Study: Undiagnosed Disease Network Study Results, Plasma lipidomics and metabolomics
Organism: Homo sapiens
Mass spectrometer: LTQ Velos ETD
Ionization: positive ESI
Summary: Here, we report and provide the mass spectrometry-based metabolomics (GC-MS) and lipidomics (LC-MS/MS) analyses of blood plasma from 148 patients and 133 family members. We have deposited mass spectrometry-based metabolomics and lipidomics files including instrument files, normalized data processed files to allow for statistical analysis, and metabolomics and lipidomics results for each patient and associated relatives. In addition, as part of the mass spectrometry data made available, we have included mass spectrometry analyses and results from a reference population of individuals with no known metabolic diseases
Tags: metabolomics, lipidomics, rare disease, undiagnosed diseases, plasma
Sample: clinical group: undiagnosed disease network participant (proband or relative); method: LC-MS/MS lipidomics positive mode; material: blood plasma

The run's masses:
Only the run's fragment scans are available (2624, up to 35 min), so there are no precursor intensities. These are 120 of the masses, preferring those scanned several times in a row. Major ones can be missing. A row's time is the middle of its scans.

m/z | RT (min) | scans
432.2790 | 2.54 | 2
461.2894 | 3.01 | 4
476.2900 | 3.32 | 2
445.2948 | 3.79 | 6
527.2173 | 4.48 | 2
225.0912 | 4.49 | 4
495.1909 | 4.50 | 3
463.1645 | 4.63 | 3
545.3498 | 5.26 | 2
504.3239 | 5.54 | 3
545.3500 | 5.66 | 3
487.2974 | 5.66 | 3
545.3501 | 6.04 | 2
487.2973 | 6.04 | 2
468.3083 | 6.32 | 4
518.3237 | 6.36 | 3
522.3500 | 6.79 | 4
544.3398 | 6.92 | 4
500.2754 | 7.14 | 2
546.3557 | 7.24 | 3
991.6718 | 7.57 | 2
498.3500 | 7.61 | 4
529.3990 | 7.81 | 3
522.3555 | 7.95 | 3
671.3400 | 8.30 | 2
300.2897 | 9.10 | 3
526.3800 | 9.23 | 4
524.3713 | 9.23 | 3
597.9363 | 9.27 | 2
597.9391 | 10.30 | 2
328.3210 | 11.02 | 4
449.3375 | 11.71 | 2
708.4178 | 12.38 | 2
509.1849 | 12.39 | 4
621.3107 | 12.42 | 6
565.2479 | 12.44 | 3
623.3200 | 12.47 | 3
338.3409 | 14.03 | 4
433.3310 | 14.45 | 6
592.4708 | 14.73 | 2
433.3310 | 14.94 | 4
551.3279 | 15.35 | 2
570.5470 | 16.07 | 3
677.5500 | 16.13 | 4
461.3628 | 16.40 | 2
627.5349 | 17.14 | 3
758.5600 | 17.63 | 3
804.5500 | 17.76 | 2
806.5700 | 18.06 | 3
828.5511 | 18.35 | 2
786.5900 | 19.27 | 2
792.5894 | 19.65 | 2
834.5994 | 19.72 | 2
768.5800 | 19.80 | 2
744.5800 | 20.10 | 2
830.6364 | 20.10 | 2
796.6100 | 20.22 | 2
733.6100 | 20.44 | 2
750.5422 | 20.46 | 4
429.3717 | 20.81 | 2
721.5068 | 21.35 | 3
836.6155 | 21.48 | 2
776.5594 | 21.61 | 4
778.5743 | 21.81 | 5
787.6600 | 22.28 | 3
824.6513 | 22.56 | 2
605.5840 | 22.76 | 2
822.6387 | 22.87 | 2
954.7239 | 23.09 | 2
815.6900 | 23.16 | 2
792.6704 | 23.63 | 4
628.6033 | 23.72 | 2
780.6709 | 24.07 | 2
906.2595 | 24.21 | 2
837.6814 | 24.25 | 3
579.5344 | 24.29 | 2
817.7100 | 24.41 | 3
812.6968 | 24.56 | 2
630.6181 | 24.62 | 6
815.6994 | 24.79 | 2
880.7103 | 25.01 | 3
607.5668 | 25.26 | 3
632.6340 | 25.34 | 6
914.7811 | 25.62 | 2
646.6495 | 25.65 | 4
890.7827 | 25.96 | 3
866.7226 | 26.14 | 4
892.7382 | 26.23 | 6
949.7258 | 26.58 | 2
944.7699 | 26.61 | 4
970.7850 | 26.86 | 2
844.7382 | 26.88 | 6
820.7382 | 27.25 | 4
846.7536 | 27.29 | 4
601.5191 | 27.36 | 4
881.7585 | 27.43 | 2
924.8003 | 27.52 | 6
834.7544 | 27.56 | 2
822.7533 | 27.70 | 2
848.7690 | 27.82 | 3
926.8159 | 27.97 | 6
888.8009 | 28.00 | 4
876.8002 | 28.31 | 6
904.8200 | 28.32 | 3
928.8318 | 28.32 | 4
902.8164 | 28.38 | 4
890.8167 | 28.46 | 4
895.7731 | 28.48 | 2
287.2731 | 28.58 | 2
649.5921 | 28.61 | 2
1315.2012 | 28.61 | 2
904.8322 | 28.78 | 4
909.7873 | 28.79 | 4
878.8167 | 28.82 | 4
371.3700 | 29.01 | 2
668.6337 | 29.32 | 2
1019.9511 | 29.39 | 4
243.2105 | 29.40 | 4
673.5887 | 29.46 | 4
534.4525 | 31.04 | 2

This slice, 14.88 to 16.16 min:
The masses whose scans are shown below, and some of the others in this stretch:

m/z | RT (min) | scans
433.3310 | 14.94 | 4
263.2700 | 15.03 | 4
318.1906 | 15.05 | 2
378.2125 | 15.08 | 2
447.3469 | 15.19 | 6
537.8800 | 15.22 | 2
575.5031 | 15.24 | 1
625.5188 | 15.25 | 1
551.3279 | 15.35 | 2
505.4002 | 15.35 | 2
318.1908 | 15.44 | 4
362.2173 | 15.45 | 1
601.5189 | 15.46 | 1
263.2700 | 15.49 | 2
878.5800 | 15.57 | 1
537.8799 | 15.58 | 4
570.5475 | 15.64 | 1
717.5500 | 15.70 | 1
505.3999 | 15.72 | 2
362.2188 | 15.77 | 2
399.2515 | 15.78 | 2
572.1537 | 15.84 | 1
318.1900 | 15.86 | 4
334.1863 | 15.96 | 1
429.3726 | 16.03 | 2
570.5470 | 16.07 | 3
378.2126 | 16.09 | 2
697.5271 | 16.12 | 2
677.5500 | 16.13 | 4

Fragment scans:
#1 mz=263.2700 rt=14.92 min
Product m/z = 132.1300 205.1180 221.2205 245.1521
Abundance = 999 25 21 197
Tentative composition C14H35N2O2+. This scan alone may not settle the call. Much of the strong signal is not assigned to this ion.

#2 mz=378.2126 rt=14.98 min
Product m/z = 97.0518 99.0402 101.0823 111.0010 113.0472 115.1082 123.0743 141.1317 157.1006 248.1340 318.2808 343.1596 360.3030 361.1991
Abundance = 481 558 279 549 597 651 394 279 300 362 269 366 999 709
Small ions: 157.1006 C12H13+, 101.0823 C3H9N4+. Formula: undetermined. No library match.

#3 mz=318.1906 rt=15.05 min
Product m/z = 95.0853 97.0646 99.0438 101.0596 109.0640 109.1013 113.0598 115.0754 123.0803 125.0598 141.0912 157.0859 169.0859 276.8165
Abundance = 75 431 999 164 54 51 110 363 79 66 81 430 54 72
C15H28NO6+; most likely C15H24O6 as [M+NH4]+. No structure assigned. Confidence 0.87.
Ranked candidates for C15H24O6 [M+NH4]+:
- CC=COC1C(C2COC(C)(C)O2)OC2OC(C)(C)OC21, p=0.11
- not listed, p=0.89
Peaks:
- 95.0853: C7H11+
- 97.0646: C6H9O+
- 99.0438: C5H7O2+
- 101.0596: C5H9O2+
- 109.0640: C7H9O+
- 109.1013: C8H13+
- 113.0598: C6H9O2+
- 115.0754: C6H11O2+
- 123.0803: C8H11O+
- 125.0598: C7H9O2+
- 141.0912: C8H13O2+
- 157.0859: C8H13O3+
- 169.0859: C9H13O3+

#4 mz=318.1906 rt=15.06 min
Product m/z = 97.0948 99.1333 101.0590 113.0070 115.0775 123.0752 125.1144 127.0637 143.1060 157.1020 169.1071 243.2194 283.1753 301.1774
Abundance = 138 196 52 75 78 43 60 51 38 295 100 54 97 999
Ion formula C15H28NO6+; adduct and structure open. This scan alone may not settle the call. Much of the strong signal is not assigned to this ion.

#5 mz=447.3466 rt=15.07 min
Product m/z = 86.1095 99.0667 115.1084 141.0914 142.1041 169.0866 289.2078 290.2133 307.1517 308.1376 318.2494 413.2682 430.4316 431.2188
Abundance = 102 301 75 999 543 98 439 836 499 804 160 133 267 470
Tentative composition C28H47O4+. Much of the strong signal is not assigned to this ion.

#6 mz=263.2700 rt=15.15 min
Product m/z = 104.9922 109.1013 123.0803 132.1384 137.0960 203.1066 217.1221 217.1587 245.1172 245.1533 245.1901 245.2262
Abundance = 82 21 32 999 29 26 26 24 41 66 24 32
Tentative composition C14H35N2O2+. Confidence 0.74.
Peaks:
- 132.1384: C7H18NO+

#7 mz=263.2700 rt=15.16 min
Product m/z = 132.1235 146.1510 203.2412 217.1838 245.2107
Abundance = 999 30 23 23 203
Tentative composition C14H35N2O2+. This scan alone may not settle the call. Much of the strong signal is not assigned to this ion.

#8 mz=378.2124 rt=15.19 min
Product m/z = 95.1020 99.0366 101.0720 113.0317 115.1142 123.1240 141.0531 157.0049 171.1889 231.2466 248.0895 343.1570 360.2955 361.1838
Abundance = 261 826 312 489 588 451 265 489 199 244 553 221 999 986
Formula: undetermined. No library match.

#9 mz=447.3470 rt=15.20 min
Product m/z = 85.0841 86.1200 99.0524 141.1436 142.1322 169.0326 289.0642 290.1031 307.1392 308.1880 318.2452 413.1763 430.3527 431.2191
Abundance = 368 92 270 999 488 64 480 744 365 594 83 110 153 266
Tentative composition C28H47O4+. This scan alone may not settle the call. Much of the strong signal is not assigned to this ion.

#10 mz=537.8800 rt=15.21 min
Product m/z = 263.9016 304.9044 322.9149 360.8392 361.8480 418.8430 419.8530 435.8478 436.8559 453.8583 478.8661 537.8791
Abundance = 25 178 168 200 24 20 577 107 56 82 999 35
Reads as inorganic or metal-containing ion. Confidence 0.80.

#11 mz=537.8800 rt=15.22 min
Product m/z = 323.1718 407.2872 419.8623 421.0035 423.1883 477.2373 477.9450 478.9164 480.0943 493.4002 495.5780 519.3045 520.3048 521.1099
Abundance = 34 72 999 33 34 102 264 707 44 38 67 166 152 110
Reads as inorganic or metal-containing ion. This scan alone may not settle the call. Confidence 0.78.

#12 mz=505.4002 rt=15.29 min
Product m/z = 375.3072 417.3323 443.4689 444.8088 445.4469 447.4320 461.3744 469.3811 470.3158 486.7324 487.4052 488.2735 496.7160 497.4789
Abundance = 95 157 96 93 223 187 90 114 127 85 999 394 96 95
Tentative composition C30H53N2O4+. This scan alone may not settle the call.

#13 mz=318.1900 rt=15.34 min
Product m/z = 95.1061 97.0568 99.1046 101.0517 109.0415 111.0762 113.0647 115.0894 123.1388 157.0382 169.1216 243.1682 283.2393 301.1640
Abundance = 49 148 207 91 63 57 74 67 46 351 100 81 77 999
Ion formula C15H28NO6+; adduct and structure open. This scan alone may not settle the call. Confidence 0.97.
Peaks:
- 169.1216: C10H17O2+
- 301.1640: C15H25O6+ (NH3 lost)

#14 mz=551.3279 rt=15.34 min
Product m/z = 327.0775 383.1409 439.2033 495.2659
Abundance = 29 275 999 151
Tentatively bis(2,4-ditert-butylphenyl) phenyl phosphate, CC(C)(C)c1ccc(OP(=O)(Oc2ccccc2)Oc2ccc(C(C)(C)C)cc2C(C)(C)C)c(C(C)(C)C)c1 (C34H47O4P, [M+H]+). Confidence 0.55.
Ranked candidates for C34H47O4P [M+H]+:
- bis(2,4-ditert-butylphenyl) phenyl phosphate, CC(C)(C)c1ccc(OP(=O)(Oc2ccccc2)Oc2ccc(C(C)(C)C)cc2C(C)(C)C)c(C(C)(C)C)c1, p=0.55
- not listed, p=0.45
Peaks:
- 383.1409: C22H24O4P+
- 439.2033: C26H32O4P+
- 495.2659: C30H40O4P+ (C4H8 lost)

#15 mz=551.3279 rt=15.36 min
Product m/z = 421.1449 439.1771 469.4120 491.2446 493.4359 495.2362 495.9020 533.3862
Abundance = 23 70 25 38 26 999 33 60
Ion formula C34H48O4P+; adduct and structure open. This scan alone may not settle the call. Much of the strong signal is not assigned to this ion.

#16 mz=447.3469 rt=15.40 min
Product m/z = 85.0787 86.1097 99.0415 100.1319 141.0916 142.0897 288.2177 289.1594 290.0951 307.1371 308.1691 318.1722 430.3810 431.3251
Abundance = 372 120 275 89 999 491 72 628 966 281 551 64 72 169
Tentative composition C28H47O4+. Much of the strong signal is not assigned to this ion.

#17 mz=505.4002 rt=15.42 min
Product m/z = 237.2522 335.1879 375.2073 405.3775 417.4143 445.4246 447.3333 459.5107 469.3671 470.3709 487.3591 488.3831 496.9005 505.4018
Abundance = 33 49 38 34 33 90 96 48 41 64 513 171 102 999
Tentative composition C30H53N2O4+. This scan alone may not settle the call.

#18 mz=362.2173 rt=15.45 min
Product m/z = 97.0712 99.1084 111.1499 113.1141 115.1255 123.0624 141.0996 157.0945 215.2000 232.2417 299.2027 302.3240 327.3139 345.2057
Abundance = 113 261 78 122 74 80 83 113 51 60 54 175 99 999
Ion formula C17H32NO7+; adduct and structure open. This scan alone may not settle the call.

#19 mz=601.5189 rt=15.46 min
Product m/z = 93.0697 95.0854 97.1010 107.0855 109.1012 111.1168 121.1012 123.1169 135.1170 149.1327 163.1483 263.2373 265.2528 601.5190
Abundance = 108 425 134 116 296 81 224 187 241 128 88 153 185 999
C39H69O4+; most likely C39H70O5 as [M+H-H2O]+. No structure assigned. Confidence 0.84.
Peaks:
- 93.0697: C7H9+
- 95.0854: C7H11+
- 97.1010: C7H13+
- 107.0855: C8H11+
- 109.1012: C8H13+
- 111.1168: C8H15+
- 121.1012: C9H13+
- 123.1169: C9H15+
- 135.1170: C10H15+
- 149.1327: C11H17+
- 163.1483: C12H19+
- 263.2373: C18H31O+
- 265.2528: C18H33O+
- 601.5190: precursor

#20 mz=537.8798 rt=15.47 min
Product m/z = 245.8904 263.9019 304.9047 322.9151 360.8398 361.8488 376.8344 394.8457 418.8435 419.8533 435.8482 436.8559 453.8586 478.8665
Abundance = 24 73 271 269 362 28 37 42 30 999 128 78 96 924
Reads as inorganic or metal-containing ion. Confidence 0.80.

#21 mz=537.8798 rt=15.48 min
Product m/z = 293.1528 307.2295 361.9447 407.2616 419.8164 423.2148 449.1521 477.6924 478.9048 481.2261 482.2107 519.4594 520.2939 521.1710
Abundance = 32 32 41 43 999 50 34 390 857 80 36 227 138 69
Reads as inorganic or metal-containing ion. Confidence 0.80.

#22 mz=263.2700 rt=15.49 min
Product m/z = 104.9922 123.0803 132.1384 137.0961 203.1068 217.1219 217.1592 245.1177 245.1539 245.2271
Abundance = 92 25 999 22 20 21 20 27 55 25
Tentative composition C14H35N2O2+. Confidence 0.74.
Peaks:
- 132.1384: C7H18NO+

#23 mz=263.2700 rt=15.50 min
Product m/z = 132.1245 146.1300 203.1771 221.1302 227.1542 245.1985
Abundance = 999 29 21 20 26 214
Tentative composition C14H35N2O2+. This scan alone may not settle the call.

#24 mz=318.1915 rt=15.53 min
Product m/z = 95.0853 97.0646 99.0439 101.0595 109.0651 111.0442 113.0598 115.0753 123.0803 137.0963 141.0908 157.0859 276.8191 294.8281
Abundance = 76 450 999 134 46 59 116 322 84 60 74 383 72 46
C15H28NO6+; most likely C15H24O6 as [M+NH4]+. No structure assigned. Confidence 0.87.
Ranked candidates for C15H24O6 [M+NH4]+:
- CC=COC1C(C2COC(C)(C)O2)OC2OC(C)(C)OC21, p=0.11
- not listed, p=0.89
Peaks:
- 95.0853: C7H11+
- 97.0646: C6H9O+
- 99.0439: C5H7O2+
- 101.0595: C5H9O2+
- 109.0651: C7H9O+
- 111.0442: C6H7O2+
- 113.0598: C6H9O2+
- 115.0753: C6H11O2+
- 123.0803: C8H11O+
- 137.0963: C9H13O+
- 141.0908: C8H13O2+
- 157.0859: C8H13O3+

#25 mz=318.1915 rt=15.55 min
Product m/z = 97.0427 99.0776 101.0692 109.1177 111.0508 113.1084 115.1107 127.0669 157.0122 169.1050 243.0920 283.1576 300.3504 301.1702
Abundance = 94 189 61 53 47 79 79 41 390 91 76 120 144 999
Tentative composition C15H28NO6+. This scan alone may not settle the call. Much of the strong signal is not assigned to this ion.

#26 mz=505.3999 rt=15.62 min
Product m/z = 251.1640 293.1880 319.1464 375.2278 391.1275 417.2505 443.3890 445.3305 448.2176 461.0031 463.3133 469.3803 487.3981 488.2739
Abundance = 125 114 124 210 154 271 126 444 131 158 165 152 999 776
Tentative composition C30H53N2O4+.

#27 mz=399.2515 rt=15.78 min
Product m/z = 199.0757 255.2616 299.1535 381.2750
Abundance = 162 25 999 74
Ion formula C18H40O7P+; adduct and structure open. This scan alone may not settle the call. Much of the strong signal is not assigned to this ion.

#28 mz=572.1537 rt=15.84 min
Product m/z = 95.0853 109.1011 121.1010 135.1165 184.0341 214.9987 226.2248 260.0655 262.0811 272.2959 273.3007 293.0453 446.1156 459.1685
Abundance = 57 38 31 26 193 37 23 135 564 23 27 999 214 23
Tentative composition C36H30NS3+. Confidence 0.65.
Ranked candidates for C36H26S3 [M+NH4]+:
- c1ccc(Sc2ccc(-c3ccc(Sc4ccc(-c5ccc(Sc6ccccc6)cc5)cc4)cc3)cc2)cc1, p=0.48
- not listed, p=0.52
Peaks:
- 95.0853: C7H11+
- 184.0341: C12H8S+•
- 260.0655: C18H12S+•
- 262.0811: C18H14S+•
- 293.0453: C18H13S2+
- 446.1156: C30H22S2+•

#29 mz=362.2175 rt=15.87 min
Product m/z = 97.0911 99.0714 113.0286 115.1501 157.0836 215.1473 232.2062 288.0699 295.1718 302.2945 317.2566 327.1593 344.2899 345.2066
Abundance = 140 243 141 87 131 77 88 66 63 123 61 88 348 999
Ion formula C17H32NO7+; adduct and structure open. This scan alone may not settle the call.

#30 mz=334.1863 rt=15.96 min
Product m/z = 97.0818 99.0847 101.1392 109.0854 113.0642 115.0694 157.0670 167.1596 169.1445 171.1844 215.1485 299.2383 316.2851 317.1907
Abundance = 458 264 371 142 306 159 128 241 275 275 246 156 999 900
Small ions: 169.1445 C8H17N4+. Formula: undetermined. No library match.

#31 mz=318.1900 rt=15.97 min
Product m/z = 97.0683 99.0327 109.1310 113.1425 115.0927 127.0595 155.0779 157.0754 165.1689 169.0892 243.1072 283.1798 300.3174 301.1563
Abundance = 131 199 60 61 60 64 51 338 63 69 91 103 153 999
Ion formula C15H28NO6+; adduct and structure open. This scan alone may not settle the call. Much of the strong signal is not assigned to this ion.

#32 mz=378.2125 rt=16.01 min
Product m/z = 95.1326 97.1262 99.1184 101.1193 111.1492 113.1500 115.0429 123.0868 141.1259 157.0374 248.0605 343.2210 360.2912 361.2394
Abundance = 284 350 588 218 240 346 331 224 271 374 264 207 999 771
Tentative composition C17H32NO8+. This scan alone may not settle the call.

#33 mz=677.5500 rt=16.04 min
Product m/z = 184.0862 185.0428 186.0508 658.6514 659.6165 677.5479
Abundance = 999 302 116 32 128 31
Tentative composition C37H76N2O6P+. The selected precursor is its M+2 isotope peak. Confidence 0.62.

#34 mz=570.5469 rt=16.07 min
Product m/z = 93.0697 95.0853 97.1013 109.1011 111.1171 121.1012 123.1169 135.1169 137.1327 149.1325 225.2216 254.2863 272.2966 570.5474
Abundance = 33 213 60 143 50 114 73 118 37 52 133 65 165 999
Small ions: 149.1325 C11H17+, 137.1327 C10H17+, 135.1169 C10H15+, 123.1169 C9H15+, 121.1012 C9H13+, 111.1171 C8H15+, 109.1011 C8H13+, 97.1013 C7H13+, 95.0853 C7H11+, 93.0697 C7H9+. Formula: undetermined. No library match.

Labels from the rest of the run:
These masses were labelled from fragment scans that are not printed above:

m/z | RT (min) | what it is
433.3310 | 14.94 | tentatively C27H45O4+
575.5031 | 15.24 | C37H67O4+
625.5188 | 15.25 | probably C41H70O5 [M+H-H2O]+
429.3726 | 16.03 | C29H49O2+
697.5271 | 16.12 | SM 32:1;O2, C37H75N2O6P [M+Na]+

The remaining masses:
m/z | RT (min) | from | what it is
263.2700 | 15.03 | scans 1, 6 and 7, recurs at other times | tentatively C14H35N2O2+ (the spectrum may be mixed) (perhaps background, or a peak's tail)
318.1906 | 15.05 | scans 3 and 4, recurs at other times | probably C15H24O6 [M+NH4]+ (perhaps background, or a peak's tail)
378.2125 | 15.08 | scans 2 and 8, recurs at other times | unlabelled (perhaps background, or a peak's tail)
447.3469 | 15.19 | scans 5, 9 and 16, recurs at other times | tentatively C28H47O4+ (the spectrum may be mixed) (perhaps background, or a peak's tail)
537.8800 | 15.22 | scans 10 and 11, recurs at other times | probably an inorganic or metal-containing ion (perhaps background, or a peak's tail)
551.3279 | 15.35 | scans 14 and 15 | tentatively bis(2,4-ditert-butylphenyl) phenyl phosphate, C34H47O4P [M+H]+, usually a lab contaminant
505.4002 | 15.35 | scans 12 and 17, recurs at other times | tentatively C30H53N2O4+ (perhaps background, or a peak's tail)
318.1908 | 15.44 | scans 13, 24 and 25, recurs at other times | probably C15H24O6 [M+NH4]+ (perhaps background, or a peak's tail)
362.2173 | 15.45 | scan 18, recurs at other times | probably C17H32NO7+ (perhaps background, or a peak's tail)
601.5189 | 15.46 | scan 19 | probably C39H70O5 [M+H-H2O]+
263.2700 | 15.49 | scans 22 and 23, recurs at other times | tentatively C14H35N2O2+ (perhaps background, or a peak's tail)
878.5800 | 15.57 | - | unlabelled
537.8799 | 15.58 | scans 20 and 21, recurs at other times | probably an inorganic or metal-containing ion (perhaps background, or a peak's tail)
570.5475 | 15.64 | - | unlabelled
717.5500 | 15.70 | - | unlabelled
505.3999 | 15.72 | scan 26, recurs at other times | tentatively C30H53N2O4+ (perhaps background, or a peak's tail)
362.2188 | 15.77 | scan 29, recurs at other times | probably C17H32NO7+ (perhaps background, or a peak's tail)
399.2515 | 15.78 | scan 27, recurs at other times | probably C18H40O7P+ (the spectrum may be mixed) (perhaps background, or a peak's tail)
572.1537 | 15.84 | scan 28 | tentatively C36H30NS3+
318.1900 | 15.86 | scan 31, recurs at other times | probably C15H28NO6+ (the spectrum may be mixed) (perhaps background, or a peak's tail)
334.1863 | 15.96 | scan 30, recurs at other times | unlabelled (perhaps background, or a peak's tail)
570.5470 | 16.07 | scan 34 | unlabelled
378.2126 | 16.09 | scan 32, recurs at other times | tentatively C17H32NO8+ (perhaps background, or a peak's tail)
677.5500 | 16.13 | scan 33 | perhaps an isotope peak of C37H76N2O6P+